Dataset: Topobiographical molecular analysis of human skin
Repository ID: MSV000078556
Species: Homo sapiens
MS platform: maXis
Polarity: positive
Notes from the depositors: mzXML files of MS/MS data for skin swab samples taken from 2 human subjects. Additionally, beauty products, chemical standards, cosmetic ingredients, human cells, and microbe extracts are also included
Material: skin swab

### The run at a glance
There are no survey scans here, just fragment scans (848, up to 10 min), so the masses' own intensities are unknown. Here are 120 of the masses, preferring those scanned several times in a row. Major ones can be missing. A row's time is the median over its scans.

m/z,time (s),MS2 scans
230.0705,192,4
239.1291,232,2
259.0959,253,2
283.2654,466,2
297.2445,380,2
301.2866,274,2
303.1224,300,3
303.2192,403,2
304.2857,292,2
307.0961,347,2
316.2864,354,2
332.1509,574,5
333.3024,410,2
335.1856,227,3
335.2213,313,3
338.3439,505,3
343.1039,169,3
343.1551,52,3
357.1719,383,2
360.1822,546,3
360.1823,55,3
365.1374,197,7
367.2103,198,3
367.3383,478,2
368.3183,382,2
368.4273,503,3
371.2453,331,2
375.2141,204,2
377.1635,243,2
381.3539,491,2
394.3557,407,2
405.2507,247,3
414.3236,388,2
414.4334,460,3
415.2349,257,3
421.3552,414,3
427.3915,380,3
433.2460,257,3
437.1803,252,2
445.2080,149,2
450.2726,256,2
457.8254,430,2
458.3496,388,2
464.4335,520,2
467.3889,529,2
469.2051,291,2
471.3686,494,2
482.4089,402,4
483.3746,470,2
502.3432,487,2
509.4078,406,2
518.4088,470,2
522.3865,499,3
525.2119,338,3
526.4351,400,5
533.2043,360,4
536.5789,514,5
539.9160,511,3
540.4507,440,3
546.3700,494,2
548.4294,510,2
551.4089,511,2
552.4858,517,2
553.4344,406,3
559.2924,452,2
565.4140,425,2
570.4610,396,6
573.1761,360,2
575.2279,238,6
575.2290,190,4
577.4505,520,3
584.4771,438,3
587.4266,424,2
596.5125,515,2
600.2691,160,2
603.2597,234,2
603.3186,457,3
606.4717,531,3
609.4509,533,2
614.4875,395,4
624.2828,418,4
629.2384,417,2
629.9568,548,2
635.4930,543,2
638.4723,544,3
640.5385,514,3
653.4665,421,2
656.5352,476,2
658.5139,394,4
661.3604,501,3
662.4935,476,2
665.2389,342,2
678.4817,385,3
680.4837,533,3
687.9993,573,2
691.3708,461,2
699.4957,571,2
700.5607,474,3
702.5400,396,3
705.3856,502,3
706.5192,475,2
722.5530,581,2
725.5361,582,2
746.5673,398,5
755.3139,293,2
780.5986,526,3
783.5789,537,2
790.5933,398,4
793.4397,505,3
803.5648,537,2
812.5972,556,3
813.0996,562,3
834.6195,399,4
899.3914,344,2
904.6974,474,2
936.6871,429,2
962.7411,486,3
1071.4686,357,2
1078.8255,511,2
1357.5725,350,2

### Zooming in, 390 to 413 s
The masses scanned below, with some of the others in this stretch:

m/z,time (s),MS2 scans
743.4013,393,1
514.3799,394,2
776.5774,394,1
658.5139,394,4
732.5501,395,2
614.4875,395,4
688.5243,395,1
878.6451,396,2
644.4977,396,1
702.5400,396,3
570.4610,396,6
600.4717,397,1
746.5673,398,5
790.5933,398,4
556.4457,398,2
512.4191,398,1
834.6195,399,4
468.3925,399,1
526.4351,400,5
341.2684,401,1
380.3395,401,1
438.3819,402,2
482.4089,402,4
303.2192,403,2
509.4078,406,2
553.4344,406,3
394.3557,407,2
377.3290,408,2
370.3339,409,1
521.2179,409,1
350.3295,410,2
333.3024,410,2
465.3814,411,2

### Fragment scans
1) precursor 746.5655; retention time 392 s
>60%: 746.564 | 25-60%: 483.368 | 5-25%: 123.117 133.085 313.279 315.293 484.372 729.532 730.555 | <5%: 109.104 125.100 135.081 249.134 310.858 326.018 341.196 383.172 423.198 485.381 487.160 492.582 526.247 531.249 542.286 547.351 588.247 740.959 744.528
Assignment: Ion formula probably C37H80NO13+. This scan alone may not settle the call.

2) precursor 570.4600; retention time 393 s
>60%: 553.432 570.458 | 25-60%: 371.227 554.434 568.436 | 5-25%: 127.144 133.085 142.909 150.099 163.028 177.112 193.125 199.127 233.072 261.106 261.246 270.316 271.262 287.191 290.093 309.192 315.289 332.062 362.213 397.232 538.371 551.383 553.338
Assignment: Ion formula probably C29H64NO9+. This scan alone may not settle the call.

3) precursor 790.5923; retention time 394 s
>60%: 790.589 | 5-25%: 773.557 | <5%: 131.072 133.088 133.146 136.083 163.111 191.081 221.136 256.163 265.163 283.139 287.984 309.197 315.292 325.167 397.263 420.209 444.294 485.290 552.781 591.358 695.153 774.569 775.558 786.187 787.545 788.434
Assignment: Ion formula probably C39H84NO14+. This scan alone may not settle the call.

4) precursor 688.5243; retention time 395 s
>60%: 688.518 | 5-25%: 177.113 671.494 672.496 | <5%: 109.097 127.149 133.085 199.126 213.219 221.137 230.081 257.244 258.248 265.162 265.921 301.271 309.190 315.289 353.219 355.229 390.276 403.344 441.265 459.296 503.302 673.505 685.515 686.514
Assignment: Ion formula probably C34H74NO12+. (p = 0.84). Class: Organooxygen compounds. This scan alone may not settle the call.
Fragment ions: m/z 127.149 C9H19+; m/z 133.085 C6H13O3+; m/z 213.219 C14H29O+; m/z 221.137 C10H21O5+; m/z 230.081 C13H12NO3+; m/z 257.244 C16H33O2+; m/z 265.162 C12H25O6+; m/z 301.271 C18H37O3+; m/z 309.190 C14H29O7+; m/z 315.289 C19H39O3+; m/z 503.302 C22H47O12+; m/z 671.494 C34H71O12+ loss of NH3; m/z 688.518 C34H74NO12+ precursor

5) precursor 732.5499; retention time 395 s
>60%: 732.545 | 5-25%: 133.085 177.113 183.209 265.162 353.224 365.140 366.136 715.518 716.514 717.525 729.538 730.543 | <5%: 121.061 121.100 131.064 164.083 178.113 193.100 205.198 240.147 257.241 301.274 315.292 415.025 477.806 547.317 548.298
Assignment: Ion formula probably C36H78NO13+.

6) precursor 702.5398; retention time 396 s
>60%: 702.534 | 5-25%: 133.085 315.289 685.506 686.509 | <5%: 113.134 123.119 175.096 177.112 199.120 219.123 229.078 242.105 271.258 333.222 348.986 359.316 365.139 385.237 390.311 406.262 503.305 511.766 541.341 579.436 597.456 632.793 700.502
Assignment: Likely formula C35H72O12 ([M+NH4]+, ion C35H76NO12+). This scan alone may not settle the call. (p = 0.87).
Candidates for C35H72O12 [M+NH4]+, with the chance of each: CCCCCCCCCCCCCOCCOCCOCCOCCOCCOCCOCCOCCOCCOCCOCCO 0.24; CC(C)CCCCCCCCCCOCCOCCOCCOCCOCCOCCOCCOCCOCCOCCOCCO 0.05; not listed 0.71
Fragment ions: m/z 113.134 C8H17+; m/z 133.085 C6H13O3+; m/z 175.096 C8H15O4+; m/z 177.112 C8H17O4+; m/z 219.123 C10H19O5+; m/z 315.289 C19H39O3+; m/z 503.305 C22H47O12+; m/z 597.456 C31H65O10+; m/z 685.506 C35H73O12+ loss of NH3; m/z 702.534 C35H76NO12+ precursor

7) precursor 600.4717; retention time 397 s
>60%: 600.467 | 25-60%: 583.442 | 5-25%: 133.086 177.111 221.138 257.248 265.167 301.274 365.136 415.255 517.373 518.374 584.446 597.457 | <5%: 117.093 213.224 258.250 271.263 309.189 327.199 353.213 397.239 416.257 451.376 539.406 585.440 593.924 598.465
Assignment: Likely Polidocanol, CCCCCCCCCCCCOCCOCCOCCOCCOCCOCCOCCOCCOCCO or a close isomer (C30H62O10, [M+NH4]+). (p = 0.71).
Fragment ions: m/z 133.086 C6H13O3+; m/z 177.111 C8H17O4+; m/z 221.138 C10H21O5+; m/z 257.248 C16H33O2+; m/z 271.263 C17H35O2+; m/z 301.274 C18H37O3+; m/z 309.189 C14H29O7+; m/z 327.199 C14H31O8+; m/z 415.255 C18H39O10+; m/z 451.376 C28H51O4+; m/z 539.406 C28H59O9+ loss of C2H7NO; m/z 583.442 C30H63O10+ loss of NH3

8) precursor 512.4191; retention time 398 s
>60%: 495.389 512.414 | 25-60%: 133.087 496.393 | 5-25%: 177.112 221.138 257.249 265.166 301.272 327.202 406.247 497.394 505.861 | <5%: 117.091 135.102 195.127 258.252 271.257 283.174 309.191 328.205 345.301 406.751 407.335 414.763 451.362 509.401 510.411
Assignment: Tentatively Dodecylheptaglycol, CCCCCCCCCCCCOCCOCCOCCOCCOCCOCCOCCO or a related isomer (C26H54O8, [M+NH4]+). (p = 0.51). Class: Organooxygen compounds.
Candidates for C26H54O8 [M+NH4]+, with the chance of each: Dodecylheptaglycol, CCCCCCCCCCCCOCCOCCOCCOCCOCCOCCOCCO 0.42; not listed 0.58
Fragment ions: m/z 133.087 C6H13O3+; m/z 177.112 C8H17O4+; m/z 221.138 C10H21O5+; m/z 257.249 C16H33O2+; m/z 327.202 C14H31O8+; m/z 495.389 C26H55O8+ loss of NH3

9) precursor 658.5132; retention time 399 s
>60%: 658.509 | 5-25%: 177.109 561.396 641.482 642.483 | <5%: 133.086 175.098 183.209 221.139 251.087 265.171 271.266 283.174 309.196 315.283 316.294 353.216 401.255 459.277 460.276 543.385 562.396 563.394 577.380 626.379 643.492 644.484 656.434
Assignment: Ion formula probably C33H72NO11+. This scan alone may not settle the call.

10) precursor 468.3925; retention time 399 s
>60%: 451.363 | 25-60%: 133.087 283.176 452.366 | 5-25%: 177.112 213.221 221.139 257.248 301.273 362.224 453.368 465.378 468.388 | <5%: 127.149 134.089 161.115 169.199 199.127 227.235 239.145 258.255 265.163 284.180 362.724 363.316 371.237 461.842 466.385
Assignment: Tentatively Hexaethylene glycol monododecyl ether, CCCCCCCCCCCCOCCOCCOCCOCCOCCOCCO or a related isomer (C24H50O7, [M+NH4]+). (p = 0.68). Class: Organooxygen compounds.
Fragment ions: m/z 213.221 C14H29O+; m/z 239.145 C10H23O6+; m/z 257.248 C16H33O2+; m/z 283.176 C12H27O7+; m/z 451.363 C24H51O7+ loss of NH3

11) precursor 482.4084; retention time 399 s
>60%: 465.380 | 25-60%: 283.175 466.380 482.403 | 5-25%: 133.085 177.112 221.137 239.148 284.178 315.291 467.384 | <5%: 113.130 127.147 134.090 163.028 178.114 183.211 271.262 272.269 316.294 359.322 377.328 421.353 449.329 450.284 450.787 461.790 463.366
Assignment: Likely formula C25H52O7 ([M+NH4]+, ion C25H56NO7+). (p = 0.87).
Candidates for C25H52O7 [M+NH4]+, with the chance of each: CCCCCCCCCCCCCOCCOCCOCCOCCOCCOCCO 0.33; CC(C)CCCCCCCCCCOCCOCCOCCOCCOCCOCCO 0.15; not listed 0.52
Fragment ions: m/z 183.211 C13H27+; m/z 239.148 C10H23O6+; m/z 283.175 C12H27O7+; m/z 421.353 C23H49O6+ loss of C2H7NO; m/z 465.380 C25H53O7+ loss of NH3; m/z 482.403 C25H56NO7+ precursor

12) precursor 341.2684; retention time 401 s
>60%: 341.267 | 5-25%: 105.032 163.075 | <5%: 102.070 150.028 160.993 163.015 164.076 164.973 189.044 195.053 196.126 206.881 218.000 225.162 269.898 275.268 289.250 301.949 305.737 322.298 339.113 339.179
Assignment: Ion formula probably C20H37O4+. This ion alone may not settle the call. (p = 0.85).
Fragment ions: m/z 105.032 C7H5O+; m/z 163.075 C10H11O2+; m/z 225.162 C17H21+; m/z 341.267 C20H37O4+ precursor

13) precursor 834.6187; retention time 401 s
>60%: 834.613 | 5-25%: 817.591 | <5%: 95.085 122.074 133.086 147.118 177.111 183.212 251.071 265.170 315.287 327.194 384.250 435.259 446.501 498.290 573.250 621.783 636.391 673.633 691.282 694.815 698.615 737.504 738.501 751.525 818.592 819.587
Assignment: Ion formula probably C41H88NO15+. This scan alone may not settle the call.

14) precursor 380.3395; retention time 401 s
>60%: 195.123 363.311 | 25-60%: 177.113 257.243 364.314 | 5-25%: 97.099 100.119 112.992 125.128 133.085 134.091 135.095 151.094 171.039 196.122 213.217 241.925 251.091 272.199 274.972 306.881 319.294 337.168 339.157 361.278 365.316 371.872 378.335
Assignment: Tentatively 3,6,9,12-Tetraoxatetracosan-1-ol, CCCCCCCCCCCCOCCOCCOCCOCCO or a related isomer (C20H42O5, [M+NH4]+). (p = 0.60).
Fragment ions: m/z 151.094 C6H15O4+; m/z 195.123 C8H19O5+; m/z 363.311 C20H43O5+ loss of NH3

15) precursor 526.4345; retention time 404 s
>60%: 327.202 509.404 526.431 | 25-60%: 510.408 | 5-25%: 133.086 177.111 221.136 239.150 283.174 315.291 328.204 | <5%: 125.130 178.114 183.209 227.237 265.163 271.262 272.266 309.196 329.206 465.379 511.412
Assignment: Likely formula C27H56O8 ([M+NH4]+, ion C27H60NO8+). (p = 0.88). Class: Organooxygen compounds.
Candidates for C27H56O8 [M+NH4]+, with the chance of each: CCCCCCCCCCCCCOCCOCCOCCOCCOCCOCCOCCO 0.23; CC(C)CCCCCCCCCCOCCOCCOCCOCCOCCOCCOCCO 0.16; not listed 0.61
Fragment ions: m/z 239.150 C10H23O6+; m/z 265.163 C12H25O6+; m/z 283.174 C12H27O7+; m/z 327.202 C14H31O8+; m/z 509.404 C27H57O8+ loss of NH3; m/z 526.431 C27H60NO8+ precursor

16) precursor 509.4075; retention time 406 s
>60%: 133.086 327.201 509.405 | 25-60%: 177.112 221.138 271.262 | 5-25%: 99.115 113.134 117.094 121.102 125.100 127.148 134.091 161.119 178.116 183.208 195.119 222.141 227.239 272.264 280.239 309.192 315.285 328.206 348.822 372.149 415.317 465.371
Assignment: Ion formula probably C27H57O8+. (p = 0.53).
Candidates for C27H56O8 [M+H]+, with the chance of each: CCCCCCCC(CCCCC)OCCOCCOCCOCCOCCOCCOCCO 0.04; CCCCCCCCCCCCCOCCOCCOCCOCCOCCOCCOCCO 0.04; CC(C)CCCCCCCCCCOCCOCCOCCOCCOCCOCCOCCO 0.04; CCCCCCCCC(CCCC)OCCOCCOCCOCCOCCOCCOCCO 0.03; not listed 0.85
Fragment ions: m/z 99.115 C7H15+; m/z 127.148 C9H19+; m/z 183.208 C13H27+; m/z 271.262 C17H35O2+; m/z 309.192 C14H29O7+; m/z 315.285 C19H39O3+; m/z 327.201 C14H31O8+; m/z 465.371 C25H53O7+ loss of C2H4O; m/z 509.405 C27H57O8+ precursor

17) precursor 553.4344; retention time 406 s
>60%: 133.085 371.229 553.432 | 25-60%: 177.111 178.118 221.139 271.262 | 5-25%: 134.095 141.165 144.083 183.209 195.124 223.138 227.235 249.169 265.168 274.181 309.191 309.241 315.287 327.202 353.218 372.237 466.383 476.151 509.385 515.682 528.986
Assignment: Ion formula probably C29H61O9+. This scan alone may not settle the call. (p = 0.78).
Fragment ions: m/z 133.085 C6H13O3+; m/z 141.165 C10H21+; m/z 177.111 C8H17O4+; m/z 183.209 C13H27+; m/z 195.124 C8H19O5+; m/z 221.139 C10H21O5+; m/z 227.235 C15H31O+; m/z 249.169 C12H25O5+; m/z 271.262 C17H35O2+; m/z 309.191 C14H29O7+; m/z 315.287 C19H39O3+; m/z 327.202 C14H31O8+; m/z 353.218 C16H33O8+; m/z 371.229 C16H35O9+; m/z 553.432 C29H61O9+ precursor

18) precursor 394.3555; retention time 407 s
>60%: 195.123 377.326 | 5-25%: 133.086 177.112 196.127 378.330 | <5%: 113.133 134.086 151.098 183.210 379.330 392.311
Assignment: Likely formula C21H44O5 ([M+NH4]+, ion C21H48NO5+). (p = 0.79).
Candidates for C21H44O5 [M+NH4]+, with the chance of each: 2-[2-[2-(2-tridecoxyethoxy)ethoxy]ethoxy]ethanol, CCCCCCCCCCCCCOCCOCCOCCOCCO 0.10; not listed 0.90
Fragment ions: m/z 195.123 C8H19O5+; m/z 377.326 C21H45O5+ loss of NH3

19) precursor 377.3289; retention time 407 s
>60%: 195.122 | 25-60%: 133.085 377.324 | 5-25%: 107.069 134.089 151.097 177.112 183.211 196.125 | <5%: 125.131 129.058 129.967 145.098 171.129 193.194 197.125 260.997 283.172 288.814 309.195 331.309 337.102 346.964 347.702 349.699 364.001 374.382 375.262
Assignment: Elutes with scan 18, and together they fit one molecule, C21H44O5, as [M+NH4]+ there and [M+H]+ here. Tentatively 2-[2-[2-(2-tridecoxyethoxy)ethoxy]ethoxy]ethanol, CCCCCCCCCCCCCOCCOCCOCCOCCO or a related isomer (C21H44O5, [M+H]+). (p = 0.52). Class: Organooxygen compounds.
Fragment ions: m/z 107.069 C4H11O3+; m/z 151.097 C6H15O4+; m/z 183.211 C13H27+; m/z 195.122 C8H19O5+; m/z 377.324 C21H45O5+ precursor

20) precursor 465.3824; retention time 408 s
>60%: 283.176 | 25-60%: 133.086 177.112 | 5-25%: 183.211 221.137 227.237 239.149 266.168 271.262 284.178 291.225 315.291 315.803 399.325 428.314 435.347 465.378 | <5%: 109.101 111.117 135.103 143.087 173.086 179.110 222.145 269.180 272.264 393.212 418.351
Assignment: Ion formula probably C25H53O7+. This scan alone may not settle the call. (p = 0.72).
Candidates for C25H52O7 [M+H]+, with the chance of each: CCCCCCCCCCCCCOCCOCCOCCOCCOCCOCCO 0.18; CCCCCCCCC(CCCC)OCCOCCOCCOCCOCCOCCO 0.04; CCCCCCCC(CCCCC)OCCOCCOCCOCCOCCOCCO 0.04; CC(C)CCCCCCCCCCOCCOCCOCCOCCOCCOCCO 0.04; CCCCCCC(CCCCC)COCCOCCOCCOCCOCCOCCO 0.03; not listed 0.67
Fragment ions: m/z 109.101 C8H13+; m/z 111.117 C8H15+; m/z 183.211 C13H27+; m/z 227.237 C15H31O+; m/z 239.149 C10H23O6+; m/z 271.262 C17H35O2+; m/z 283.176 C12H27O7+; m/z 315.291 C19H39O3+; m/z 465.378 C25H53O7+ precursor

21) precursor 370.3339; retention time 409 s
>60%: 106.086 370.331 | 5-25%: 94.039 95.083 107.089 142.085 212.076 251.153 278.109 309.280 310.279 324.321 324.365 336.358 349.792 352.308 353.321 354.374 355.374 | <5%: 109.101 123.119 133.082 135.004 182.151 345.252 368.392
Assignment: Ion formula probably C22H44NO3+. (p = 0.85).
Fragment ions: m/z 95.083 C7H11+; m/z 106.086 C4H12NO2+; m/z 109.101 C8H13+; m/z 142.085 C7H12NO2+; m/z 309.280 C20H37O2+ loss of C2H7NO; m/z 324.321 C21H42NO+ loss of CH2O2; m/z 370.331 C22H44NO3+ precursor

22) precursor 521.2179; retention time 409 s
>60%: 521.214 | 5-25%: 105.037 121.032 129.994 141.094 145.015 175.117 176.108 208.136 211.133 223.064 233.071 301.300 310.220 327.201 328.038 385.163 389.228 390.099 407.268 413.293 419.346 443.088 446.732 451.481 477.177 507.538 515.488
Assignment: Ion formula probably C28H34NaO8+. This ion alone may not settle the call.

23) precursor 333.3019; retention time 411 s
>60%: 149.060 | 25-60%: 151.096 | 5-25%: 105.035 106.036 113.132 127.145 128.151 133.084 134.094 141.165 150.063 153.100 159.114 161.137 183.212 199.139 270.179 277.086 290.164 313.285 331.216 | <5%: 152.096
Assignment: Likely formula C19H40O4 ([M+H]+, ion C19H41O4+).

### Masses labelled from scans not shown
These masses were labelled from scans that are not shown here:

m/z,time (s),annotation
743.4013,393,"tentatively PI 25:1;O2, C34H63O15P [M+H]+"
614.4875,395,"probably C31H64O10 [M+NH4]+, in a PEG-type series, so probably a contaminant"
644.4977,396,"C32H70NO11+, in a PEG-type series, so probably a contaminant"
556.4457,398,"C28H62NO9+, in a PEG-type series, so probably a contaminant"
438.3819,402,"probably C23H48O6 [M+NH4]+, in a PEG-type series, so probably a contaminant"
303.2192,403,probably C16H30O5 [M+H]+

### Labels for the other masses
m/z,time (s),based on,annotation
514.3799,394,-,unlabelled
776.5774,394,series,"likely a PEG-type polymer or detergent, in a series 44.026 Da apart in neutral mass"
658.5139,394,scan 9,"tentatively C33H72NO11+, in a PEG-type series, so probably a contaminant"
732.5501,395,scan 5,"tentatively C36H78NO13+, in a PEG-type series, so probably a contaminant"
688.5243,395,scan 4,"tentatively C34H74NO12+, in a PEG-type series, so probably a contaminant"
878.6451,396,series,"likely a PEG-type polymer or detergent, in a series 44.026 Da apart in neutral mass"
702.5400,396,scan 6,"probably C35H72O12 [M+NH4]+, in a PEG-type series, so probably a contaminant"
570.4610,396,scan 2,"tentatively C29H64NO9+, in a PEG-type series, so probably a contaminant"
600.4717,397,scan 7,"likely Polidocanol or an isomer, C30H62O10 [M+NH4]+, usually a lab contaminant"
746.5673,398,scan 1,"tentatively C37H80NO13+, in a PEG-type series, so probably a contaminant"
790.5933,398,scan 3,"tentatively C39H84NO14+, in a PEG-type series, so probably a contaminant"
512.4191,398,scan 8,"tentatively Dodecylheptaglycol or an isomer, C26H54O8 [M+NH4]+, usually a lab contaminant"
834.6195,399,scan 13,"tentatively C41H88NO15+, in a PEG-type series, so probably a contaminant"
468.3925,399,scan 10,"tentatively Hexaethylene glycol monododecyl ether or an isomer, C24H50O7 [M+NH4]+, usually a lab contaminant"
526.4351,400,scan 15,"probably C27H56O8 [M+NH4]+, in a PEG-type series, so probably a contaminant"
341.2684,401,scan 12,tentatively C20H37O4+
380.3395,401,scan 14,"tentatively 3,6,9,12-Tetraoxatetracosan-1-ol or an isomer, C20H42O5 [M+NH4]+, usually a lab contaminant"
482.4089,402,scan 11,"probably C25H52O7 [M+NH4]+, in a PEG-type series, so probably a contaminant"
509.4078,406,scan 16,"tentatively C27H57O8+, in a PEG-type series, so probably a contaminant"
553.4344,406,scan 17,"tentatively C29H61O9+, in a PEG-type series, so probably a contaminant"
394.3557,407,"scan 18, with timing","probably [M+NH4]+ of the molecule that gives 377.3290 (C21H44O5), usually a lab contaminant"
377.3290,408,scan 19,"tentatively 2-[2-[2-(2-tridecoxyethoxy)ethoxy]ethoxy]ethanol or an isomer, C21H44O5 [M+H]+, usually a lab contaminant"
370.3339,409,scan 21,tentatively C22H44NO3+
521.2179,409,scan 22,tentatively C28H34NaO8+
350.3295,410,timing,"probably [M+NH4]+ of the molecule that gives 333.3024 (C19H40O4), in a PEG-type series, so probably a contaminant"
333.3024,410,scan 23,"probably C19H40O4 [M+H]+, in a PEG-type series, so probably a contaminant"
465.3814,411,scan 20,"tentatively C25H53O7+, in a PEG-type series, so probably a contaminant"

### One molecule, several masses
- At 408 s, 2 masses probably come from one molecule, tentatively 2-[2-[2-(2-tridecoxyethoxy)ethoxy]ethoxy]ethanol or an isomer (C21H44O5), usually a lab contaminant: 377.3290 [M+H]+ and 394.3557 [M+NH4]+.
- At 410 s, 2 masses probably come from one molecule, C19H40O4, in a PEG-type series, so probably a contaminant: 333.3024 [M+H]+ and 350.3295 [M+NH4]+.